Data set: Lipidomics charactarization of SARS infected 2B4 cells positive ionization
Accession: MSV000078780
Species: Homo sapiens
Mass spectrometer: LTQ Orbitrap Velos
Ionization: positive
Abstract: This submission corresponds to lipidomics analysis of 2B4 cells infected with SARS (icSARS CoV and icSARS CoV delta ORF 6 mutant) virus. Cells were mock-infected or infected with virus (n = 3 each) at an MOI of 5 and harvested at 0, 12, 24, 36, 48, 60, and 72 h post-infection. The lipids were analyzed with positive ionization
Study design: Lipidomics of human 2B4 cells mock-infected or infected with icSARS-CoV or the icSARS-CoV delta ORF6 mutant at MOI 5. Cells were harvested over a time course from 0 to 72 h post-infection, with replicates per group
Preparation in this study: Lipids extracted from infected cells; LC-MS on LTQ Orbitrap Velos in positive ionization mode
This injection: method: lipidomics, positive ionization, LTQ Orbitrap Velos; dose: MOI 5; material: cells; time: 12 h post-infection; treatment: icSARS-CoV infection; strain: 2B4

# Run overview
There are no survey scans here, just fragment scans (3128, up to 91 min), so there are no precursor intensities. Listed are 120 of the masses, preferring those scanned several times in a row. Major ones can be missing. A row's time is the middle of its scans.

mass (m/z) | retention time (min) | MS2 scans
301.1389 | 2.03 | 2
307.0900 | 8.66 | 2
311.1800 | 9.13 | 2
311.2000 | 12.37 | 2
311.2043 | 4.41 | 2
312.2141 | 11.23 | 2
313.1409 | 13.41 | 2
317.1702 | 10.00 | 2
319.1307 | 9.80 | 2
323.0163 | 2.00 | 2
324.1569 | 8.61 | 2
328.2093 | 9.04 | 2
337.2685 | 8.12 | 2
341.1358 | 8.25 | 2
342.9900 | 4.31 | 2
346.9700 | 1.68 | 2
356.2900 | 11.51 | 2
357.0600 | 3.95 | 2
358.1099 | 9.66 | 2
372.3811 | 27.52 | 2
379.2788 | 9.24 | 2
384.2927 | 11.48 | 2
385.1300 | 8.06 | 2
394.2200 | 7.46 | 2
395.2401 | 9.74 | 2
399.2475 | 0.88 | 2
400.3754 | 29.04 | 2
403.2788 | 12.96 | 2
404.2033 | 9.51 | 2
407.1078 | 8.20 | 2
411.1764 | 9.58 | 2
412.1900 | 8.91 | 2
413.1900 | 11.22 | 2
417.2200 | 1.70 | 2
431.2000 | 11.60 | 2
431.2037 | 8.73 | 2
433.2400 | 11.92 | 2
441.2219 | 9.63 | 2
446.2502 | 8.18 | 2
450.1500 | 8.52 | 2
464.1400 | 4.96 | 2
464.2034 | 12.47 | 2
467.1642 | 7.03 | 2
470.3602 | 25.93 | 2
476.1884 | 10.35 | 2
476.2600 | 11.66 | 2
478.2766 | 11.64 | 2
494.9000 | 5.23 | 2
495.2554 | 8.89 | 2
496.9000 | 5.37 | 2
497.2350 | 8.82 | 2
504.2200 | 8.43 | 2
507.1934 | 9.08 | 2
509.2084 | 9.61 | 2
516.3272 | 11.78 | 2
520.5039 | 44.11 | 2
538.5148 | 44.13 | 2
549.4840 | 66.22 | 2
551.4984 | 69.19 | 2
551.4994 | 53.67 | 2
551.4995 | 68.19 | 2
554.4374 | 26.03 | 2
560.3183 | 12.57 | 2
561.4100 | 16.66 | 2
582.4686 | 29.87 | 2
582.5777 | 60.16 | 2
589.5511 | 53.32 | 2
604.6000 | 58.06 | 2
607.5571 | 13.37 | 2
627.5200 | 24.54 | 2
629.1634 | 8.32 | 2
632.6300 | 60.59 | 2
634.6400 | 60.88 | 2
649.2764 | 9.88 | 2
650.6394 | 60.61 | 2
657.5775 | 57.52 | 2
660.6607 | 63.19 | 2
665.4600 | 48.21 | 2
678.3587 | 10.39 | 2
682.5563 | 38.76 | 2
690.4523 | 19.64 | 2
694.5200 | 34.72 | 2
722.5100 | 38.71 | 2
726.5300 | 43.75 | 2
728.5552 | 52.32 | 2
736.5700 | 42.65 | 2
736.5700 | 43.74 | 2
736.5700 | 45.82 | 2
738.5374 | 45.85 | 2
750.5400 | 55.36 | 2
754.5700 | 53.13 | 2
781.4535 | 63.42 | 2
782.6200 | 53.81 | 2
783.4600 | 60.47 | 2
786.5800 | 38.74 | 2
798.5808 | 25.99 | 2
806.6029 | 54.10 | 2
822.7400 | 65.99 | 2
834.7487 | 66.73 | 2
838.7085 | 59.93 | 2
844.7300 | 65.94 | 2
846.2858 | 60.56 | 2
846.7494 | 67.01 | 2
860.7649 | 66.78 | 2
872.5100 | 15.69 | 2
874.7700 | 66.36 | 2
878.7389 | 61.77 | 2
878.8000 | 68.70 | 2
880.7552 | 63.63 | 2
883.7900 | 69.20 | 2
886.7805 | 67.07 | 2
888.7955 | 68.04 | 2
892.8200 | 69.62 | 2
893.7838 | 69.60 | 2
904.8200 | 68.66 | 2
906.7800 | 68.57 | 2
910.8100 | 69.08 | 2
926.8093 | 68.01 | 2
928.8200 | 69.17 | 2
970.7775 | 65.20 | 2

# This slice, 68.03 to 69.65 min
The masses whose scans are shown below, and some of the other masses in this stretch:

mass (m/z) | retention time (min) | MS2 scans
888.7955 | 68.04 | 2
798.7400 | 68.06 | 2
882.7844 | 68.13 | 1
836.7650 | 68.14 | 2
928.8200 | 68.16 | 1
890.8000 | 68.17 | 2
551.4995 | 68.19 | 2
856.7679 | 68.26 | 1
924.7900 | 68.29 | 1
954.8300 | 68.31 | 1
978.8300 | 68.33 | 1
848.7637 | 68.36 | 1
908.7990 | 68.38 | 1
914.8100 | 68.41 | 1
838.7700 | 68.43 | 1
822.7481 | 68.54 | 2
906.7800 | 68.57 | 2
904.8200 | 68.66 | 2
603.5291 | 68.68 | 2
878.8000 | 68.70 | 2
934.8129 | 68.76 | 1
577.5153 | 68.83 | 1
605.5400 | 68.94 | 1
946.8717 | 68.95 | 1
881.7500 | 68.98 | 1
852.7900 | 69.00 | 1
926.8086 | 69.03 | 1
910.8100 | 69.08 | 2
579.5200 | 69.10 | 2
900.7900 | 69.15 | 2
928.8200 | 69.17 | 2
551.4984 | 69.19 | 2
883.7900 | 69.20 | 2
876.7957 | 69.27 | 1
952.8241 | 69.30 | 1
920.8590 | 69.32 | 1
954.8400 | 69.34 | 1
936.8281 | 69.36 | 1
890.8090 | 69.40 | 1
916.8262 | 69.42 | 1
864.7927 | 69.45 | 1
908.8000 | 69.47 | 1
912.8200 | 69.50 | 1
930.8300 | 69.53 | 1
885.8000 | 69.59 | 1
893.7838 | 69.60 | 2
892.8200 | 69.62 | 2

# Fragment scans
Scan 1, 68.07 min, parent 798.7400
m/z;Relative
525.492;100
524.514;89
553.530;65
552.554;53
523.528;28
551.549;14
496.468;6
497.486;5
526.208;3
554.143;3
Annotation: Ion formula probably C49H98NO6+. What was isolated is the M+2 isotope of that ion.

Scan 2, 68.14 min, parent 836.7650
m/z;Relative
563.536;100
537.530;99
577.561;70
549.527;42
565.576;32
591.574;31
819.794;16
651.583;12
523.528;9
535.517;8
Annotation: Ion formula probably C52H102NO6+.

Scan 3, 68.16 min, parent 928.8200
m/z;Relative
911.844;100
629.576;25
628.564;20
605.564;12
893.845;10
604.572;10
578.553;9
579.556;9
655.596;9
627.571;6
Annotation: Ion formula probably C59H108NO6+. What was isolated is the M+2 isotope of that ion.

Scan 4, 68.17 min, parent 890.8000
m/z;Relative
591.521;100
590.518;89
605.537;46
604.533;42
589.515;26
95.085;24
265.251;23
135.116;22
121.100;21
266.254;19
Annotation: Ion formula probably C56H106NO6+. What was isolated is the M+2 isotope of that ion.

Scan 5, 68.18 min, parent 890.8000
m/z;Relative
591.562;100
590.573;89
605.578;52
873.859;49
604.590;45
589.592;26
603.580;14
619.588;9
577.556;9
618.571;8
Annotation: Ion formula probably C56H106NO6+. What was isolated is the M+2 isotope of that ion.

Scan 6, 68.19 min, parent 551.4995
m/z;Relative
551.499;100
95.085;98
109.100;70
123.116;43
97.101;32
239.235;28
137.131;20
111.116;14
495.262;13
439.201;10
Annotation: The ion is C35H67O4+. Estimated probability 1.00.
Annotated peaks: 95.085 = C7H11+ | 97.101 = C7H13+ | 109.100 = C8H13+ | 111.116 = C8H15+ | 123.116 = C9H15+ | 137.131 = C10H17+ | 239.235 = C16H31O+ | 551.499 = C35H67O4+ precursor

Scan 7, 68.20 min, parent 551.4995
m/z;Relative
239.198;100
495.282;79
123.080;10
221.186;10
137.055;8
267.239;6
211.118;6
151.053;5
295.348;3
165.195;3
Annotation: The ion is C35H67O4+. Estimated probability 0.98. Class: Glycerolipids. This scan alone may not settle the call.
Annotated peaks: 123.080 = C8H11O+ | 239.198 = C15H27O2+

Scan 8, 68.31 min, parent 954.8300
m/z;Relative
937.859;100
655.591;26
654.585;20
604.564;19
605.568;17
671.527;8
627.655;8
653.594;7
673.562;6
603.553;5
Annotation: Ion formula probably C61H110NO6+. What was isolated is the M+2 isotope of that ion.

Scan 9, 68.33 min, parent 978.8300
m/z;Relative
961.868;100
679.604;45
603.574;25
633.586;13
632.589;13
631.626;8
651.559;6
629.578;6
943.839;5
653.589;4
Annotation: Ion formula probably C63H110NO6+. What was isolated is the M+2 isotope of that ion.

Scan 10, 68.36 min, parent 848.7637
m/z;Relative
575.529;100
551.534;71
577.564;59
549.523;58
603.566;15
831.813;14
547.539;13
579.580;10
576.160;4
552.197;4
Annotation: Ion formula probably C53H102NO6+.

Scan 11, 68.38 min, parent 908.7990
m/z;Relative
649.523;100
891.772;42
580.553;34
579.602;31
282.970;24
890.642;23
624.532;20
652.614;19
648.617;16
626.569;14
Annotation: Ion formula probably C59H106NO5+. This scan alone may not settle the call.

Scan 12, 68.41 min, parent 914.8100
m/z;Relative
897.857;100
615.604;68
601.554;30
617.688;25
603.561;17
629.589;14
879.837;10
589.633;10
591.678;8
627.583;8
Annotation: Ion formula probably C58H108NO6+.

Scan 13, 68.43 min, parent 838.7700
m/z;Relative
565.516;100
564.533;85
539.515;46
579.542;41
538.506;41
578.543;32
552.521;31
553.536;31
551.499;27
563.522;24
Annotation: Ion formula probably C52H102NO6+. What was isolated is the M+2 isotope of that ion.

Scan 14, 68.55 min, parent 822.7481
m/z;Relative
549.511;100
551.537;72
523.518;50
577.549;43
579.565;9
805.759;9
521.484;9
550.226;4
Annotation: The ion is C51H100NO6+.

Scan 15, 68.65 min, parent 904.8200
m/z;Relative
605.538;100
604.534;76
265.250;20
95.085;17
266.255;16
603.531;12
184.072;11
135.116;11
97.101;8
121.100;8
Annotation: The ion is C57H108NO6+. What was isolated is the M+2 isotope of that ion.

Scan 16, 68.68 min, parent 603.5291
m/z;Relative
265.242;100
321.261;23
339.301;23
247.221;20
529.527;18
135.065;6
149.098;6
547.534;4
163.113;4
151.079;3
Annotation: The ion is C39H71O4+. This scan alone may not settle the call. Much of the strong signal is not assigned to this ion.

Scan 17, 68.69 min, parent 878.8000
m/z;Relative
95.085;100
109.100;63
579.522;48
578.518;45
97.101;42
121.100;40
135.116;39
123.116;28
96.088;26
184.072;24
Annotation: Ion formula probably C55H106NO6+.

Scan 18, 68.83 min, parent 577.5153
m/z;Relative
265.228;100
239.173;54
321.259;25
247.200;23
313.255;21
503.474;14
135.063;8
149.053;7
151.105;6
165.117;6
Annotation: The ion is C37H69O4+. This scan alone may not settle the call.

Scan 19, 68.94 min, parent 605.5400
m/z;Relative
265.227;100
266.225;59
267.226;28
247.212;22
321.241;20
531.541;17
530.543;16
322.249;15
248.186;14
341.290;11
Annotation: Losses from the precursor: C2H2O3 to 531.541.

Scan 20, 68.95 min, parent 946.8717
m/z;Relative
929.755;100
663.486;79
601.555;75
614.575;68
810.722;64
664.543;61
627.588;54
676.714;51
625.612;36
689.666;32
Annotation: Ion formula probably C60H116NO6+.

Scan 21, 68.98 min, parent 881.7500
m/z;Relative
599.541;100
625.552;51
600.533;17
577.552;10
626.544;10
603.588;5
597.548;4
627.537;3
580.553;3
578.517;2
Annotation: The ion is C55H102NaO6+. This scan alone may not settle the call.

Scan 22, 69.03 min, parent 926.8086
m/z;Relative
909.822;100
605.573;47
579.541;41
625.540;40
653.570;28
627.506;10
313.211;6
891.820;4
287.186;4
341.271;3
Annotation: Ion formula probably C59H108NO6+. This scan alone may not settle the call.

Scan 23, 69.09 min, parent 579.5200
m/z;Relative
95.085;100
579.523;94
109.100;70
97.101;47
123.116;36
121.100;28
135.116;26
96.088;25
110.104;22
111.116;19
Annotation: Low-mass fragments fit 135.116 C10H15+, 123.116 C9H15+, 121.100 C9H13+, 111.116 C8H15+, 109.100 C8H13+, 97.101 C7H13+, 95.085 C7H11+. Candidate ion formulas, none certain: C39H67N2O+, score 0.12.

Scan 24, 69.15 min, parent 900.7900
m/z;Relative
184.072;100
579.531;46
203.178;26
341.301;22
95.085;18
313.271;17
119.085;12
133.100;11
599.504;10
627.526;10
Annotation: Low-mass fragments fit 133.100 C10H13+, 119.085 C9H11+, 95.085 C7H11+.

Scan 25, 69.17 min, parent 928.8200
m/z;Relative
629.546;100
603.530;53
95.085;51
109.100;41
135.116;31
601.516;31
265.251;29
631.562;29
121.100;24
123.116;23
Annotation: Low-mass fragments fit 135.116 C10H15+, 123.116 C9H15+, 121.100 C9H13+, 109.100 C8H13+, 95.085 C7H11+.

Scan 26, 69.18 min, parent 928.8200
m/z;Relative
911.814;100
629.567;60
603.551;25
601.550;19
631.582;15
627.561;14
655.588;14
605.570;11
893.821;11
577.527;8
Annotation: Ion formula probably C59H108NO6+. What was isolated is the M+2 isotope of that ion.

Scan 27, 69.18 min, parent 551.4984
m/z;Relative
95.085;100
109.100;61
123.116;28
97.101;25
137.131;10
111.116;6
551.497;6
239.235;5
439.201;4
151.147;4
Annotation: The ion is C35H67O4+. Estimated probability 1.00. Class: Glycerolipids.
Annotated peaks: 95.085 = C7H11+ | 97.101 = C7H13+ | 109.100 = C8H13+ | 111.116 = C8H15+ | 123.116 = C9H15+ | 137.131 = C10H17+ | 239.235 = C16H31O+ | 551.497 = C35H67O4+ precursor

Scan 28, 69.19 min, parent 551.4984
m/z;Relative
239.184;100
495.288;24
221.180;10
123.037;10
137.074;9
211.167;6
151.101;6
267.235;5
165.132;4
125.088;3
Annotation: The ion is C35H67O4+. This scan alone may not settle the call.

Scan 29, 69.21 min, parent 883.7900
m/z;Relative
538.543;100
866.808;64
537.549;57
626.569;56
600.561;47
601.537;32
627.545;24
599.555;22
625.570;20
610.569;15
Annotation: Ion formula probably C57H104NO5+. What was isolated is the M+1 isotope of that ion.

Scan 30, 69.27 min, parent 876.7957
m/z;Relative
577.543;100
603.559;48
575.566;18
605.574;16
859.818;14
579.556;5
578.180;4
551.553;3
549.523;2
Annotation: The ion is C55H106NO6+. This scan alone may not settle the call.

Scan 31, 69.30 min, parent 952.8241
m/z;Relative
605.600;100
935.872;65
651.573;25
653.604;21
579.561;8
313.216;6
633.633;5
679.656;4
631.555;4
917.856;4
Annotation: Ion formula probably C61H110NO6+.
Annotated peaks: 605.600 = C44H77+ | 653.604 = C41H81O5+ | 679.656 = C44H87O4+

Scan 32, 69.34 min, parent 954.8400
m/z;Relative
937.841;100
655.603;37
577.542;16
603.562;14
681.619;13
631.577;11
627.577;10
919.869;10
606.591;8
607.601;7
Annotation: The ion is C61H112NO6+. Estimated probability 0.97. Class: Glycerolipids. This scan alone may not settle the call.
Annotated peaks: 937.841 = C61H111NO5+•

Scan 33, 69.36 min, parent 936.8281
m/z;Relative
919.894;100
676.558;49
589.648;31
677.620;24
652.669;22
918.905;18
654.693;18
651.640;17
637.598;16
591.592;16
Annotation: Ion formula probably C61H110NO5+. This ion alone may not settle the call.

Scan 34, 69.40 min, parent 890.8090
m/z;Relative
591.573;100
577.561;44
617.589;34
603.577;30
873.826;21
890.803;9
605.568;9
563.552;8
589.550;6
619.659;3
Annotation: Ion formula probably C56H108NO6+. This scan alone may not settle the call.

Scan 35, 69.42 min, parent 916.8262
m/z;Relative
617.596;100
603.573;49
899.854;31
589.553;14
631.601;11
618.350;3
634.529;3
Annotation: Ion formula probably C58H110NO6+.

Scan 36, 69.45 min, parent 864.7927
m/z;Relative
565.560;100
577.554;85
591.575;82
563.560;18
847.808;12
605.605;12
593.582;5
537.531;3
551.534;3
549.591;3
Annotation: Ion formula probably C54H106NO6+.

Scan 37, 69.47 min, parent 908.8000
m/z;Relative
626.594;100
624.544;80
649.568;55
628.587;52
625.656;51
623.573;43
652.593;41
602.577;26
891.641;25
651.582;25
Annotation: Ion formula probably C59H106NO5+. This ion alone may not settle the call.

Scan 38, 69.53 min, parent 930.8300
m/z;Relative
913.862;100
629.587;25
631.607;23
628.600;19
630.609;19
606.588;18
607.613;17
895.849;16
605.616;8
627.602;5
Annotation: Ion formula probably C59H110NO6+. What was isolated is the M+2 isotope of that ion.

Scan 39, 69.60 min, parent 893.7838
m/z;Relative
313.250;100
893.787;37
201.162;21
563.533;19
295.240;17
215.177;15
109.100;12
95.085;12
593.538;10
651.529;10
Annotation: Low-mass fragments fit 109.100 C8H13+, 95.085 C7H11+.

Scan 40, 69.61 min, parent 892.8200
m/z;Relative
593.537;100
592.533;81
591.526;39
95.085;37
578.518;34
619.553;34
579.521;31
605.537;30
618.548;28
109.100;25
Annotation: Low-mass fragments fit 109.100 C8H13+, 95.085 C7H11+.

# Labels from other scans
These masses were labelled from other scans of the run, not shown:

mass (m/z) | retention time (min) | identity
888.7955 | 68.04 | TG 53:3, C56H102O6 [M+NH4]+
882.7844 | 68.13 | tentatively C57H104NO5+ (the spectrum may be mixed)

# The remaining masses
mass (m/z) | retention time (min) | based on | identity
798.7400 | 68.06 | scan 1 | perhaps an isotope peak of C49H98NO6+
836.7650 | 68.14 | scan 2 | tentatively C52H102NO6+
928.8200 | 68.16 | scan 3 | perhaps an isotope peak of C59H108NO6+
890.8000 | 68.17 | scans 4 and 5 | perhaps an isotope peak of C56H106NO6+
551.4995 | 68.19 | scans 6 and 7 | C35H67O4+
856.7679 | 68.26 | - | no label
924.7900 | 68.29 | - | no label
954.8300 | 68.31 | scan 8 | perhaps an isotope peak of C61H110NO6+
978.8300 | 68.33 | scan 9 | perhaps an isotope peak of C63H110NO6+
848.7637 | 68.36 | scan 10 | tentatively C53H102NO6+
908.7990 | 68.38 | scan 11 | tentatively C59H106NO5+
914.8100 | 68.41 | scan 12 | tentatively C58H108NO6+
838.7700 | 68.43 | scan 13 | perhaps an isotope peak of C52H102NO6+
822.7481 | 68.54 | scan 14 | probably C51H100NO6+
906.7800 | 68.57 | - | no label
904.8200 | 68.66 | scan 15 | perhaps an isotope peak of C57H108NO6+
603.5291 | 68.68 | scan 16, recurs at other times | probably C39H71O4+ (the spectrum may be mixed) (perhaps background, or a peak's tail)
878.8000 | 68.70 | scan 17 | perhaps an isotope peak of C55H106NO6+
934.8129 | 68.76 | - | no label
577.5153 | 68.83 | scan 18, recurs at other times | probably C37H69O4+ (perhaps background, or a peak's tail)
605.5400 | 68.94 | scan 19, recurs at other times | no label (perhaps background, or a peak's tail)
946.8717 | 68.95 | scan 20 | tentatively C60H116NO6+
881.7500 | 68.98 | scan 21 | probably C55H102NaO6+
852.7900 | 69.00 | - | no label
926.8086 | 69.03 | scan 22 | tentatively C59H108NO6+
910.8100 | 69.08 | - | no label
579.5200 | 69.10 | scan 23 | no label
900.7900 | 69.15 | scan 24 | no label
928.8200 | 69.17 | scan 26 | perhaps an isotope peak of C59H108NO6+
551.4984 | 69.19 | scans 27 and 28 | C35H67O4+
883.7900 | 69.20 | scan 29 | perhaps an isotope peak of C57H104NO5+
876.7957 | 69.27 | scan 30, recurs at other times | probably C55H106NO6+ (perhaps background, or a peak's tail)
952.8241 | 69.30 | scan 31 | tentatively C61H110NO6+
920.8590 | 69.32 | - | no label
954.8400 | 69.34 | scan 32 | probably C61H112NO6+
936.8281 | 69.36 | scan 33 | tentatively C61H110NO5+
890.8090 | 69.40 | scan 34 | tentatively C56H108NO6+
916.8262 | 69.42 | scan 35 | tentatively C58H110NO6+
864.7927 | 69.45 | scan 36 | tentatively C54H106NO6+
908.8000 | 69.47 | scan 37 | tentatively C59H106NO5+
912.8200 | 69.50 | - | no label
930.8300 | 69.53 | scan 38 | perhaps an isotope peak of C59H110NO6+
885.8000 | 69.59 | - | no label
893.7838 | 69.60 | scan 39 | no label
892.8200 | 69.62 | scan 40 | no label